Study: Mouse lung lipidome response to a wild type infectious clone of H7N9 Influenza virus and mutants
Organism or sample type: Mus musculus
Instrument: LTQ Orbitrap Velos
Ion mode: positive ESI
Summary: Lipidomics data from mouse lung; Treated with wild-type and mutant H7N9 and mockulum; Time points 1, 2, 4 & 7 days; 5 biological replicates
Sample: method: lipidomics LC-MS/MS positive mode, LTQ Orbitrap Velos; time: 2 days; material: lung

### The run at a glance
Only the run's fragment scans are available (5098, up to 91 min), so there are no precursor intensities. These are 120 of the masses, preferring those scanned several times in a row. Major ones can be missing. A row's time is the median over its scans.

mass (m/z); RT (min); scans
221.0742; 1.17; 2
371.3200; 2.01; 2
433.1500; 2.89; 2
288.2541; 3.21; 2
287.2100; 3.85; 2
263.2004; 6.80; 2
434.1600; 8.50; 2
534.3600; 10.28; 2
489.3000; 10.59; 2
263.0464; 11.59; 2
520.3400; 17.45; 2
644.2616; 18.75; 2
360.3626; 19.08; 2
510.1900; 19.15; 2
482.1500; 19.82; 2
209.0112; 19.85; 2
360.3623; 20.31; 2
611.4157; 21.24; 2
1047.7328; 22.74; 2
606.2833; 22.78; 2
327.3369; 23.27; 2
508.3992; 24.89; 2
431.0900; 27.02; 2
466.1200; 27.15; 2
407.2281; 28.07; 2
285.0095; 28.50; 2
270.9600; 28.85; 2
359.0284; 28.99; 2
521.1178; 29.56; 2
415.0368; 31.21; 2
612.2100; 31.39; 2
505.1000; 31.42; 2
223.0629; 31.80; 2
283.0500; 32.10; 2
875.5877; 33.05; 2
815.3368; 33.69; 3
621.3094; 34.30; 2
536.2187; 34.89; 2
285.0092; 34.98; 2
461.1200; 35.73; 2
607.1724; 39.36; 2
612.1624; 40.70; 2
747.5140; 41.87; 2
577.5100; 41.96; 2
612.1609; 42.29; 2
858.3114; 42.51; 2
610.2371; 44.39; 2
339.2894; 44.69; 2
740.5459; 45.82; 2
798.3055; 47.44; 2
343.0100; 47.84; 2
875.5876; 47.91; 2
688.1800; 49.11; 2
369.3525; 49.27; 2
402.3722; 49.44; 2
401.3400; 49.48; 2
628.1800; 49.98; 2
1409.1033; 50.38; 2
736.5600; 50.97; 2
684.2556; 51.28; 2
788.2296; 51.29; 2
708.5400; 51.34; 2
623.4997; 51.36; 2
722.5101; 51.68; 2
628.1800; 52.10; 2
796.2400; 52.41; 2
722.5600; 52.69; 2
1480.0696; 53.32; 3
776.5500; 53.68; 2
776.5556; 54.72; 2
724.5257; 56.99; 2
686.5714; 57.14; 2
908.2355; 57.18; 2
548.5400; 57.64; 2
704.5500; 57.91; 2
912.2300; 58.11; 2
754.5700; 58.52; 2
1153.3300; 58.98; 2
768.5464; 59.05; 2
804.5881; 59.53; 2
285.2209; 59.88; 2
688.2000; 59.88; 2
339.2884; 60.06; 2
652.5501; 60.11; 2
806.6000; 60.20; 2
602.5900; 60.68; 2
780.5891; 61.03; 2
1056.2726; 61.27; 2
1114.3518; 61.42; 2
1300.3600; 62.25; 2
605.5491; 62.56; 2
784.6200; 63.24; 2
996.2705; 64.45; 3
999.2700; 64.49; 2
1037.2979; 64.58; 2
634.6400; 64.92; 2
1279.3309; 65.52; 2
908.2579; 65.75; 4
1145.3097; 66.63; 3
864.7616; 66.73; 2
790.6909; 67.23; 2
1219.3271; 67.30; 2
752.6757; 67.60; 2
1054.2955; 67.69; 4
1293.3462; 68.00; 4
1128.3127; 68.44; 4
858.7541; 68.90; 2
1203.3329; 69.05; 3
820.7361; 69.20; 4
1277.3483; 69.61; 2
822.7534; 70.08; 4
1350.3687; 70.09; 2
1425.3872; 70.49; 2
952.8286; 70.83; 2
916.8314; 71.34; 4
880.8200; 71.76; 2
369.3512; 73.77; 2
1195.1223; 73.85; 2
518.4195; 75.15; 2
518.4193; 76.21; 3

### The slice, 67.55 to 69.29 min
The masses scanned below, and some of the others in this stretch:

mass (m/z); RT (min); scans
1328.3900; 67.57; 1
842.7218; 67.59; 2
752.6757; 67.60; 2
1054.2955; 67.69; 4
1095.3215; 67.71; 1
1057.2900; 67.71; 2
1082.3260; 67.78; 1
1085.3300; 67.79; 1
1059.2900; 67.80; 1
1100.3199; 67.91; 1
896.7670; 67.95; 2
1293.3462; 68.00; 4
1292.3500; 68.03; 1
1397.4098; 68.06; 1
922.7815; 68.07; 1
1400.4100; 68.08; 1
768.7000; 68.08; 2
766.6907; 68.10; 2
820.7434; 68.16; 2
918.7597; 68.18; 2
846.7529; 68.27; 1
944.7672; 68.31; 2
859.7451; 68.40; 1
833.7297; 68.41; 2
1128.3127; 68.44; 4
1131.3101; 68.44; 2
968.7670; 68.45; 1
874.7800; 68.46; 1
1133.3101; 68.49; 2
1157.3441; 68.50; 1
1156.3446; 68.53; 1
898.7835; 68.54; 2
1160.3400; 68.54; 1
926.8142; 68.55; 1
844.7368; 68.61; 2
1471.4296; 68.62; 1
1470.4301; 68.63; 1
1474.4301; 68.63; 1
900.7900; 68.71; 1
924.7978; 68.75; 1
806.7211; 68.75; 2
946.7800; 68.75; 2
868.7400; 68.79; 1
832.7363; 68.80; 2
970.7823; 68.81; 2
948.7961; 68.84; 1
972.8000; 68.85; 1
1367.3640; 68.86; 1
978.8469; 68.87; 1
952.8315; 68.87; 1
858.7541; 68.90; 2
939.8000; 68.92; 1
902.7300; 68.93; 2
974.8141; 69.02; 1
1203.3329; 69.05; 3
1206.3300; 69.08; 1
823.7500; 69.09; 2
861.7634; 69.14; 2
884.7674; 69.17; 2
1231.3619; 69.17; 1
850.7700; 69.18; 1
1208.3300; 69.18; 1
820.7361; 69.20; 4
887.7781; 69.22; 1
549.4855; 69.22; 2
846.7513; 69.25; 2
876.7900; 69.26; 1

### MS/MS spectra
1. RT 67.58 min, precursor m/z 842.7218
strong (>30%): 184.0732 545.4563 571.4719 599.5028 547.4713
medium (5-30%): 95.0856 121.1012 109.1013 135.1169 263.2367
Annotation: triacylglycerol; TG 50:5; C53H92O6; [M+NH4]+.
Peak assignments: m/z 95.0856 C7H11+; m/z 109.1013 C8H13+; m/z 121.1012 C9H13+; m/z 135.1169 C10H15+; m/z 263.2367 C18H31O+; m/z 545.4563 C35H61O4+; m/z 547.4713 C35H63O4+; m/z 571.4719 C37H63O4+; m/z 599.5028 C39H67O4+

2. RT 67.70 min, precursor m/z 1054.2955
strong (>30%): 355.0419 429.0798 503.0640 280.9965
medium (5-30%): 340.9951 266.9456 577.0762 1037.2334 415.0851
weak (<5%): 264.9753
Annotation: Reads as siloxane background ion. This scan alone may not settle the call.

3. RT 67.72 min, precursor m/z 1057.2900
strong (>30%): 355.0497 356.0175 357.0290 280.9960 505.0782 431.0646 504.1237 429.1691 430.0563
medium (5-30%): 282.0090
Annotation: Reads as siloxane background ion. This scan alone may not settle the call.

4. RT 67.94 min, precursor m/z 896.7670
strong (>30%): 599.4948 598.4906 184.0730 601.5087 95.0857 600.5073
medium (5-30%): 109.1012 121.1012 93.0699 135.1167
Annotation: By mass alone: 135.1167 C10H15+, 121.1012 C9H13+, 109.1012 C8H13+, 95.0857 C7H11+, 93.0699 C7H9+. Formula: undetermined. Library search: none.

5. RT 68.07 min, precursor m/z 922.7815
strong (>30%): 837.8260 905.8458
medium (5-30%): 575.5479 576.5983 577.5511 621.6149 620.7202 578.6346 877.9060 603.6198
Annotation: Ion formula probably C59H104NO6+. This scan alone may not settle the call.

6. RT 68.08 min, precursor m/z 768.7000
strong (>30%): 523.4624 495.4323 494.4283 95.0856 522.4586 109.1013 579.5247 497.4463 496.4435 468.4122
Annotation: Ion formula probably C47H92NO6+. What was isolated is the M+2 isotope of that ion.

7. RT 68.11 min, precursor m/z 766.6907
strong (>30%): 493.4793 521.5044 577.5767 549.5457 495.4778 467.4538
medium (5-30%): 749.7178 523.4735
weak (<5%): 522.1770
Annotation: Ion formula probably C47H92NO6+. This scan alone may not settle the call.

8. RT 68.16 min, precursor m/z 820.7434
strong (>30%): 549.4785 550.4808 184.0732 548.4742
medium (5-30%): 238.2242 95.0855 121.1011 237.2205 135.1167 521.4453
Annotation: By mass alone: 135.1167 C10H15+, 121.1011 C9H13+, 95.0855 C7H11+. Formula: undetermined. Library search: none.

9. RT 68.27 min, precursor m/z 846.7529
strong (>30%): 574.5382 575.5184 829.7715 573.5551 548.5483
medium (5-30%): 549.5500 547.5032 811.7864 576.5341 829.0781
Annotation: Ion formula probably C53H100NO6+.

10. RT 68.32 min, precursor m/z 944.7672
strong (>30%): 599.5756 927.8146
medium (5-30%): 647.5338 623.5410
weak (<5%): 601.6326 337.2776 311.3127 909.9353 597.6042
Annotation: Likely formula C61H98O6 ([M+NH4]+, ion C61H102NO6+). Class: Glycerolipids. This scan alone may not settle the call.
Peak assignments: m/z 599.5756 C41H75O2+; m/z 623.5410 C42H71O3+

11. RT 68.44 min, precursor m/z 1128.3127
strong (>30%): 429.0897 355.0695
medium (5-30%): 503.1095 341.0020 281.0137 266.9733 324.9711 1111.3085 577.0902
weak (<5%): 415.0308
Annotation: Reads as siloxane background ion. This scan alone may not settle the call.

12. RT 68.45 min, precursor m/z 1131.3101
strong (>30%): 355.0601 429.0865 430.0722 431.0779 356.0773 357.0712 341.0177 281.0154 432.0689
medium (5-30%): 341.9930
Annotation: Reads as siloxane background ion. This scan alone may not settle the call.

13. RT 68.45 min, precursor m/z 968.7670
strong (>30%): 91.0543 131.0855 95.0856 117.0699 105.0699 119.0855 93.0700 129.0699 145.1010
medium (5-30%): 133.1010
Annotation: Likely formula C63H98O6 ([M+NH4]+, ion C63H102NO6+). Class: Glycerolipids.
Peak assignments: m/z 91.0543 C7H7+; m/z 93.0700 C7H9+; m/z 95.0856 C7H11+; m/z 105.0699 C8H9+; m/z 117.0699 C9H9+; m/z 119.0855 C9H11+; m/z 129.0699 C10H9+; m/z 131.0855 C10H11+; m/z 133.1010 C10H13+; m/z 145.1010 C11H13+

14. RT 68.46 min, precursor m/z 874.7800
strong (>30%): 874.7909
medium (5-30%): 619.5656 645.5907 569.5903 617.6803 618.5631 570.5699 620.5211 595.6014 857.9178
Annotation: Ion formula probably C55H104NO6+. This scan alone may not settle the call.

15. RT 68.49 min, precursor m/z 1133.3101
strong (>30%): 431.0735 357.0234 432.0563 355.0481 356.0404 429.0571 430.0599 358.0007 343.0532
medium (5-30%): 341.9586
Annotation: Reads as siloxane background ion. This scan alone may not settle the call.

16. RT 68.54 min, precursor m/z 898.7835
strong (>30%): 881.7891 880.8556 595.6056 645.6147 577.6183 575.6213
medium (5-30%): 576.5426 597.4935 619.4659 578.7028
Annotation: Ion formula probably C57H104NO6+.

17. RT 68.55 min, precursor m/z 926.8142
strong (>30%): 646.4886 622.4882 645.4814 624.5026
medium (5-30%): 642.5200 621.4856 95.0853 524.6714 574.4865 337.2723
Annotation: Ion formula probably C59H108NO6+.

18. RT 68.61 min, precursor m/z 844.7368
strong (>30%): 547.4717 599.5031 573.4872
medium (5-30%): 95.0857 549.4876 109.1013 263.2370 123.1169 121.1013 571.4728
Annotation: Level 3: TG 50:4 | C53H94O6 | [M+NH4]+. Only the total of carbons and double bonds is known.
Peak assignments: m/z 95.0857 C7H11+; m/z 109.1013 C8H13+; m/z 121.1013 C9H13+; m/z 123.1169 C9H15+; m/z 263.2370 C18H31O+; m/z 547.4717 C35H63O4+; m/z 549.4876 C35H65O4+; m/z 571.4728 C37H63O4+; m/z 573.4872 C37H65O4+; m/z 599.5031 C39H67O4+

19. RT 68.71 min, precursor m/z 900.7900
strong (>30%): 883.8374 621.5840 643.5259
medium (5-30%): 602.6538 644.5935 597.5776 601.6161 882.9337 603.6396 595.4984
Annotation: Ion formula probably C57H104NO6+. What was isolated is the M+2 isotope of that ion.

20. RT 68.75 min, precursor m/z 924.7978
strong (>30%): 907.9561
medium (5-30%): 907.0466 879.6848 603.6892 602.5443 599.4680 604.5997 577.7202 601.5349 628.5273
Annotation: Ion formula probably C59H106NO6+.

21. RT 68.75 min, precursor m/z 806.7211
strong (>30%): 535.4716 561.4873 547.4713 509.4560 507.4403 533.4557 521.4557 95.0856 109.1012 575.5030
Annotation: Lipid: TG 47:2 (C50H92O6, [M+NH4]+). Sum composition; the individual chains are not resolved.
Peak assignments: m/z 95.0856 C7H11+; m/z 109.1012 C8H13+; m/z 507.4403 C32H59O4+; m/z 509.4560 C32H61O4+; m/z 521.4557 C33H61O4+; m/z 533.4557 C34H61O4+; m/z 535.4716 C34H63O4+; m/z 547.4713 C35H63O4+; m/z 561.4873 C36H65O4+; m/z 575.5030 C37H67O4+

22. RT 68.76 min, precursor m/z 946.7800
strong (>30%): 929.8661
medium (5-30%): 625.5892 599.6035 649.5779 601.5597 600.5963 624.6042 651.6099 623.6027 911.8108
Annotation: Ion formula probably C61H104NO6+. This scan alone may not settle the call.

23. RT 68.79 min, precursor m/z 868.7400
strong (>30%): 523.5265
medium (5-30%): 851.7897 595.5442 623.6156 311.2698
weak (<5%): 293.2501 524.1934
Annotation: Likely formula C55H94O6 ([M+NH4]+, ion C55H98NO6+). This scan alone may not settle the call.
Peak assignments: m/z 523.5265 C38H67+; m/z 595.5442 C41H71O2+; m/z 623.6156 C44H79O+

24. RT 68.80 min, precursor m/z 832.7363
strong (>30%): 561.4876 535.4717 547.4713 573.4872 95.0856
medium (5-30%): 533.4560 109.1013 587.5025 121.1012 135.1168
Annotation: Level 3: TG 49:3 | C52H94O6 | [M+NH4]+.
Peak assignments: m/z 95.0856 C7H11+; m/z 109.1013 C8H13+; m/z 121.1012 C9H13+; m/z 135.1168 C10H15+; m/z 533.4560 C34H61O4+; m/z 535.4717 C34H63O4+; m/z 547.4713 C35H63O4+; m/z 561.4876 C36H65O4+; m/z 573.4872 C37H65O4+; m/z 587.5025 C38H67O4+

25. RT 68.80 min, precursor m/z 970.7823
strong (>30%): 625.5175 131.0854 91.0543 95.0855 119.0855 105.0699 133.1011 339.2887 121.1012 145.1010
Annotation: Ion formula probably C63H104NO6+.
Peak assignments: m/z 91.0543 C7H7+; m/z 95.0855 C7H11+; m/z 105.0699 C8H9+; m/z 119.0855 C9H11+; m/z 121.1012 C9H13+; m/z 131.0854 C10H11+; m/z 133.1011 C10H13+; m/z 145.1010 C11H13+; m/z 339.2887 C21H39O3+; m/z 625.5175 C41H69O4+

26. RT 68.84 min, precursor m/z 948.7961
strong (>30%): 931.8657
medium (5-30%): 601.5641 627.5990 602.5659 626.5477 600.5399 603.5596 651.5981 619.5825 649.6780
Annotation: Ion formula probably C61H106NO6+. This scan alone may not settle the call. Some main peaks are unassigned, so the spectrum may be mixed.

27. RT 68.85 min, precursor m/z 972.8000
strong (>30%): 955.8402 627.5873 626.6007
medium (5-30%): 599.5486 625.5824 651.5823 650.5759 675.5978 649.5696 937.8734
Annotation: Ion formula probably C63H106NO6+. Class: Glycerolipids.
Peak assignments: m/z 625.5824 C42H75NO2+•; m/z 626.6007 C43H78O2+•; m/z 627.5873 C46H75+; m/z 649.5696 C48H73+; m/z 650.5759 C48H74+•; m/z 675.5978 C46H77NO2+•

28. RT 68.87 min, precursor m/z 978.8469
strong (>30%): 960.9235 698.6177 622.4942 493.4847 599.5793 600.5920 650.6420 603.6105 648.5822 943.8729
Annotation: Composition C63H112NO6+; not identified further.
Peak assignments: m/z 599.5793 C41H75O2+; m/z 600.5920 C37H78NO4+; m/z 603.6105 C41H79O2+; m/z 622.4942 C41H66O4+•; m/z 648.5822 C45H76O2+•; m/z 650.6420 C42H84NO3+; m/z 698.6177 C46H82O4+•

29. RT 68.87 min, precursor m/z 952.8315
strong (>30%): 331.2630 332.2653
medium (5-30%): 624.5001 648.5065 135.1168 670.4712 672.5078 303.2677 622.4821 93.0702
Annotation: Composition C61H110NO6+; not identified further. Class: Glycerolipids.
Peak assignments: m/z 93.0702 C7H9+; m/z 135.1168 C10H15+; m/z 303.2677 C21H35O+; m/z 331.2630 C22H35O2+; m/z 624.5001 C40H66NO4+

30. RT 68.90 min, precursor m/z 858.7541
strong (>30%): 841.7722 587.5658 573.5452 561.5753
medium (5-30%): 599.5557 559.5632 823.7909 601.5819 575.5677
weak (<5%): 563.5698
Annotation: Composition C54H100NO6+; not identified further. This scan alone may not settle the call. Some main peaks are unassigned, so the spectrum may be mixed.

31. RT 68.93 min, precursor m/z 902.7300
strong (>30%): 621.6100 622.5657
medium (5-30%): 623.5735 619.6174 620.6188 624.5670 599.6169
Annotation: Ion formula probably C57H98NaO6+. What was isolated is the M+1 isotope of that ion.

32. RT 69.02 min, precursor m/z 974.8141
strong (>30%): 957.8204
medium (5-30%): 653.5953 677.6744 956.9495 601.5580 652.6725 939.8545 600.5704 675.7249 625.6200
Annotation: Ion formula probably C63H108NO6+.

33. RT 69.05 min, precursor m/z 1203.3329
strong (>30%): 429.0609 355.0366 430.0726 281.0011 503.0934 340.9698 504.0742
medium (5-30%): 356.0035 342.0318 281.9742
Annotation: Reads as siloxane background ion. This scan alone may not settle the call.

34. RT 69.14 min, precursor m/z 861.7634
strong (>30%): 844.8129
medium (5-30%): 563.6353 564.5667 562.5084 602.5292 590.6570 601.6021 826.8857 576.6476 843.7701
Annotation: Composition C53H101N2O6+; not identified further. Another ion of the same compound would help confirm this.

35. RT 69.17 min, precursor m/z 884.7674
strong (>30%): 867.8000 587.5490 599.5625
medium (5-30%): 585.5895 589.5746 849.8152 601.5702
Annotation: Ion formula probably C56H102NO6+. Some main peaks are unassigned, so the spectrum may be mixed.

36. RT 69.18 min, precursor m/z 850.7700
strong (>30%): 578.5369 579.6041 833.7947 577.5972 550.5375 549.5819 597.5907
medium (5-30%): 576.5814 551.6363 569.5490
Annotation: Ion formula probably C53H102NO6+. What was isolated is the M+2 isotope of that ion.

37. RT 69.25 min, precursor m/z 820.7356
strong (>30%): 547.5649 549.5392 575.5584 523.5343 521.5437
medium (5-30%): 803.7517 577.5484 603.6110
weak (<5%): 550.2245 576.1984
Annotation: Composition C51H98NO6+; not identified further. This scan alone may not settle the call.

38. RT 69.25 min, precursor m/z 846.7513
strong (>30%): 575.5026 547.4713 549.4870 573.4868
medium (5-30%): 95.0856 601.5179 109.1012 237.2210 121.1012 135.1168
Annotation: triacylglycerol; TG 50:3; C53H96O6; [M+NH4]+. Sum composition; the individual chains are not resolved.
Peak assignments: m/z 95.0856 C7H11+; m/z 109.1012 C8H13+; m/z 121.1012 C9H13+; m/z 135.1168 C10H15+; m/z 237.2210 C16H29O+; m/z 547.4713 C35H63O4+; m/z 549.4870 C35H65O4+; m/z 573.4868 C37H65O4+; m/z 575.5026 C37H67O4+; m/z 601.5179 C39H69O4+

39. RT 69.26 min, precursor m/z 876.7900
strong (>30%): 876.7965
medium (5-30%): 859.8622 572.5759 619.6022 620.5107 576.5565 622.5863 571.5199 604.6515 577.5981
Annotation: Ion formula probably C55H104NO6+. What was isolated is the M+2 isotope of that ion.

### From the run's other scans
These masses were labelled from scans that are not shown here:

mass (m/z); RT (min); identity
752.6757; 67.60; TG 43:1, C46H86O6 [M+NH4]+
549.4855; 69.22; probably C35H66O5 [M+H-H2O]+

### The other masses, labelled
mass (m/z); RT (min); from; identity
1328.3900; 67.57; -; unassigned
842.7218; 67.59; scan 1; TG 50:5, C53H92O6 [M+NH4]+
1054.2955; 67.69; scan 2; probably a siloxane background ion
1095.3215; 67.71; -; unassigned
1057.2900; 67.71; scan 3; probably a siloxane background ion
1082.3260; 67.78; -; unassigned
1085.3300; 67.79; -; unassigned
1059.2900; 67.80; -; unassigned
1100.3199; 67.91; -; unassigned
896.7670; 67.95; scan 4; unassigned
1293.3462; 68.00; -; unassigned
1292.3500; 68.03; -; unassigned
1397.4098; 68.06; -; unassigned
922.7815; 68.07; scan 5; tentatively C59H104NO6+
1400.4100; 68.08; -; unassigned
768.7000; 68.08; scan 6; perhaps an isotope peak of C47H92NO6+
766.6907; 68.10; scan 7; tentatively C47H92NO6+
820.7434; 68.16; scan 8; unassigned
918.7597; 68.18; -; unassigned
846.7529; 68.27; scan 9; tentatively C53H100NO6+
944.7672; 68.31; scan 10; probably C61H98O6 [M+NH4]+
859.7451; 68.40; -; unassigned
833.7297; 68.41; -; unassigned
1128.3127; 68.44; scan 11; probably a siloxane background ion
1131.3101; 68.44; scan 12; probably a siloxane background ion
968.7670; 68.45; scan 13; probably C63H98O6 [M+NH4]+
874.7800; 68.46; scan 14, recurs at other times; tentatively C55H104NO6+ (perhaps background, or a peak's tail)
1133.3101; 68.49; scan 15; probably a siloxane background ion
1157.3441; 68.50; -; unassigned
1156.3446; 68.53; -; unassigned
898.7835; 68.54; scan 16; tentatively C57H104NO6+
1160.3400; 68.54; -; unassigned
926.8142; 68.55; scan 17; tentatively C59H108NO6+
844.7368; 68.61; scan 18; TG 50:4, C53H94O6 [M+NH4]+
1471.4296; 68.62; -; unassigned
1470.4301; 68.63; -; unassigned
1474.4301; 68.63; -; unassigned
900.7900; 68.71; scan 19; perhaps an isotope peak of C57H104NO6+
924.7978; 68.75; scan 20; tentatively C59H106NO6+
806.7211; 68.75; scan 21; TG 47:2, C50H92O6 [M+NH4]+
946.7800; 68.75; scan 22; tentatively C61H104NO6+
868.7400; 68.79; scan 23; probably C55H94O6 [M+NH4]+
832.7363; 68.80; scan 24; TG 49:3, C52H94O6 [M+NH4]+
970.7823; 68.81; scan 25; tentatively C63H104NO6+
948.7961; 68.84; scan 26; tentatively C61H106NO6+ (the spectrum may be mixed)
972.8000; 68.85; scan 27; tentatively C63H106NO6+
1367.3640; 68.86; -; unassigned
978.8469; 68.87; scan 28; C63H112NO6+
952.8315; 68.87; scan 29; C61H110NO6+
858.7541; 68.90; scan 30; probably C54H100NO6+ (the spectrum may be mixed)
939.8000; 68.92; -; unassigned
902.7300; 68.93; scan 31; perhaps an isotope peak of C57H98NaO6+
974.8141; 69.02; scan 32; tentatively C63H108NO6+
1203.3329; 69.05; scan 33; probably a siloxane background ion
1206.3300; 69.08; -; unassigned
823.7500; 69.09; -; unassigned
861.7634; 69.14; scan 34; probably C53H101N2O6+
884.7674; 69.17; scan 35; tentatively C56H102NO6+ (the spectrum may be mixed)
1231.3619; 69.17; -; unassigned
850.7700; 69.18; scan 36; perhaps an isotope peak of C53H102NO6+
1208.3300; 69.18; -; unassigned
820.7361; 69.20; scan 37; probably C51H98NO6+
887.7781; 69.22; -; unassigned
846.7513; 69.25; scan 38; TG 50:3, C53H96O6 [M+NH4]+
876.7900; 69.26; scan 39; perhaps an isotope peak of C55H104NO6+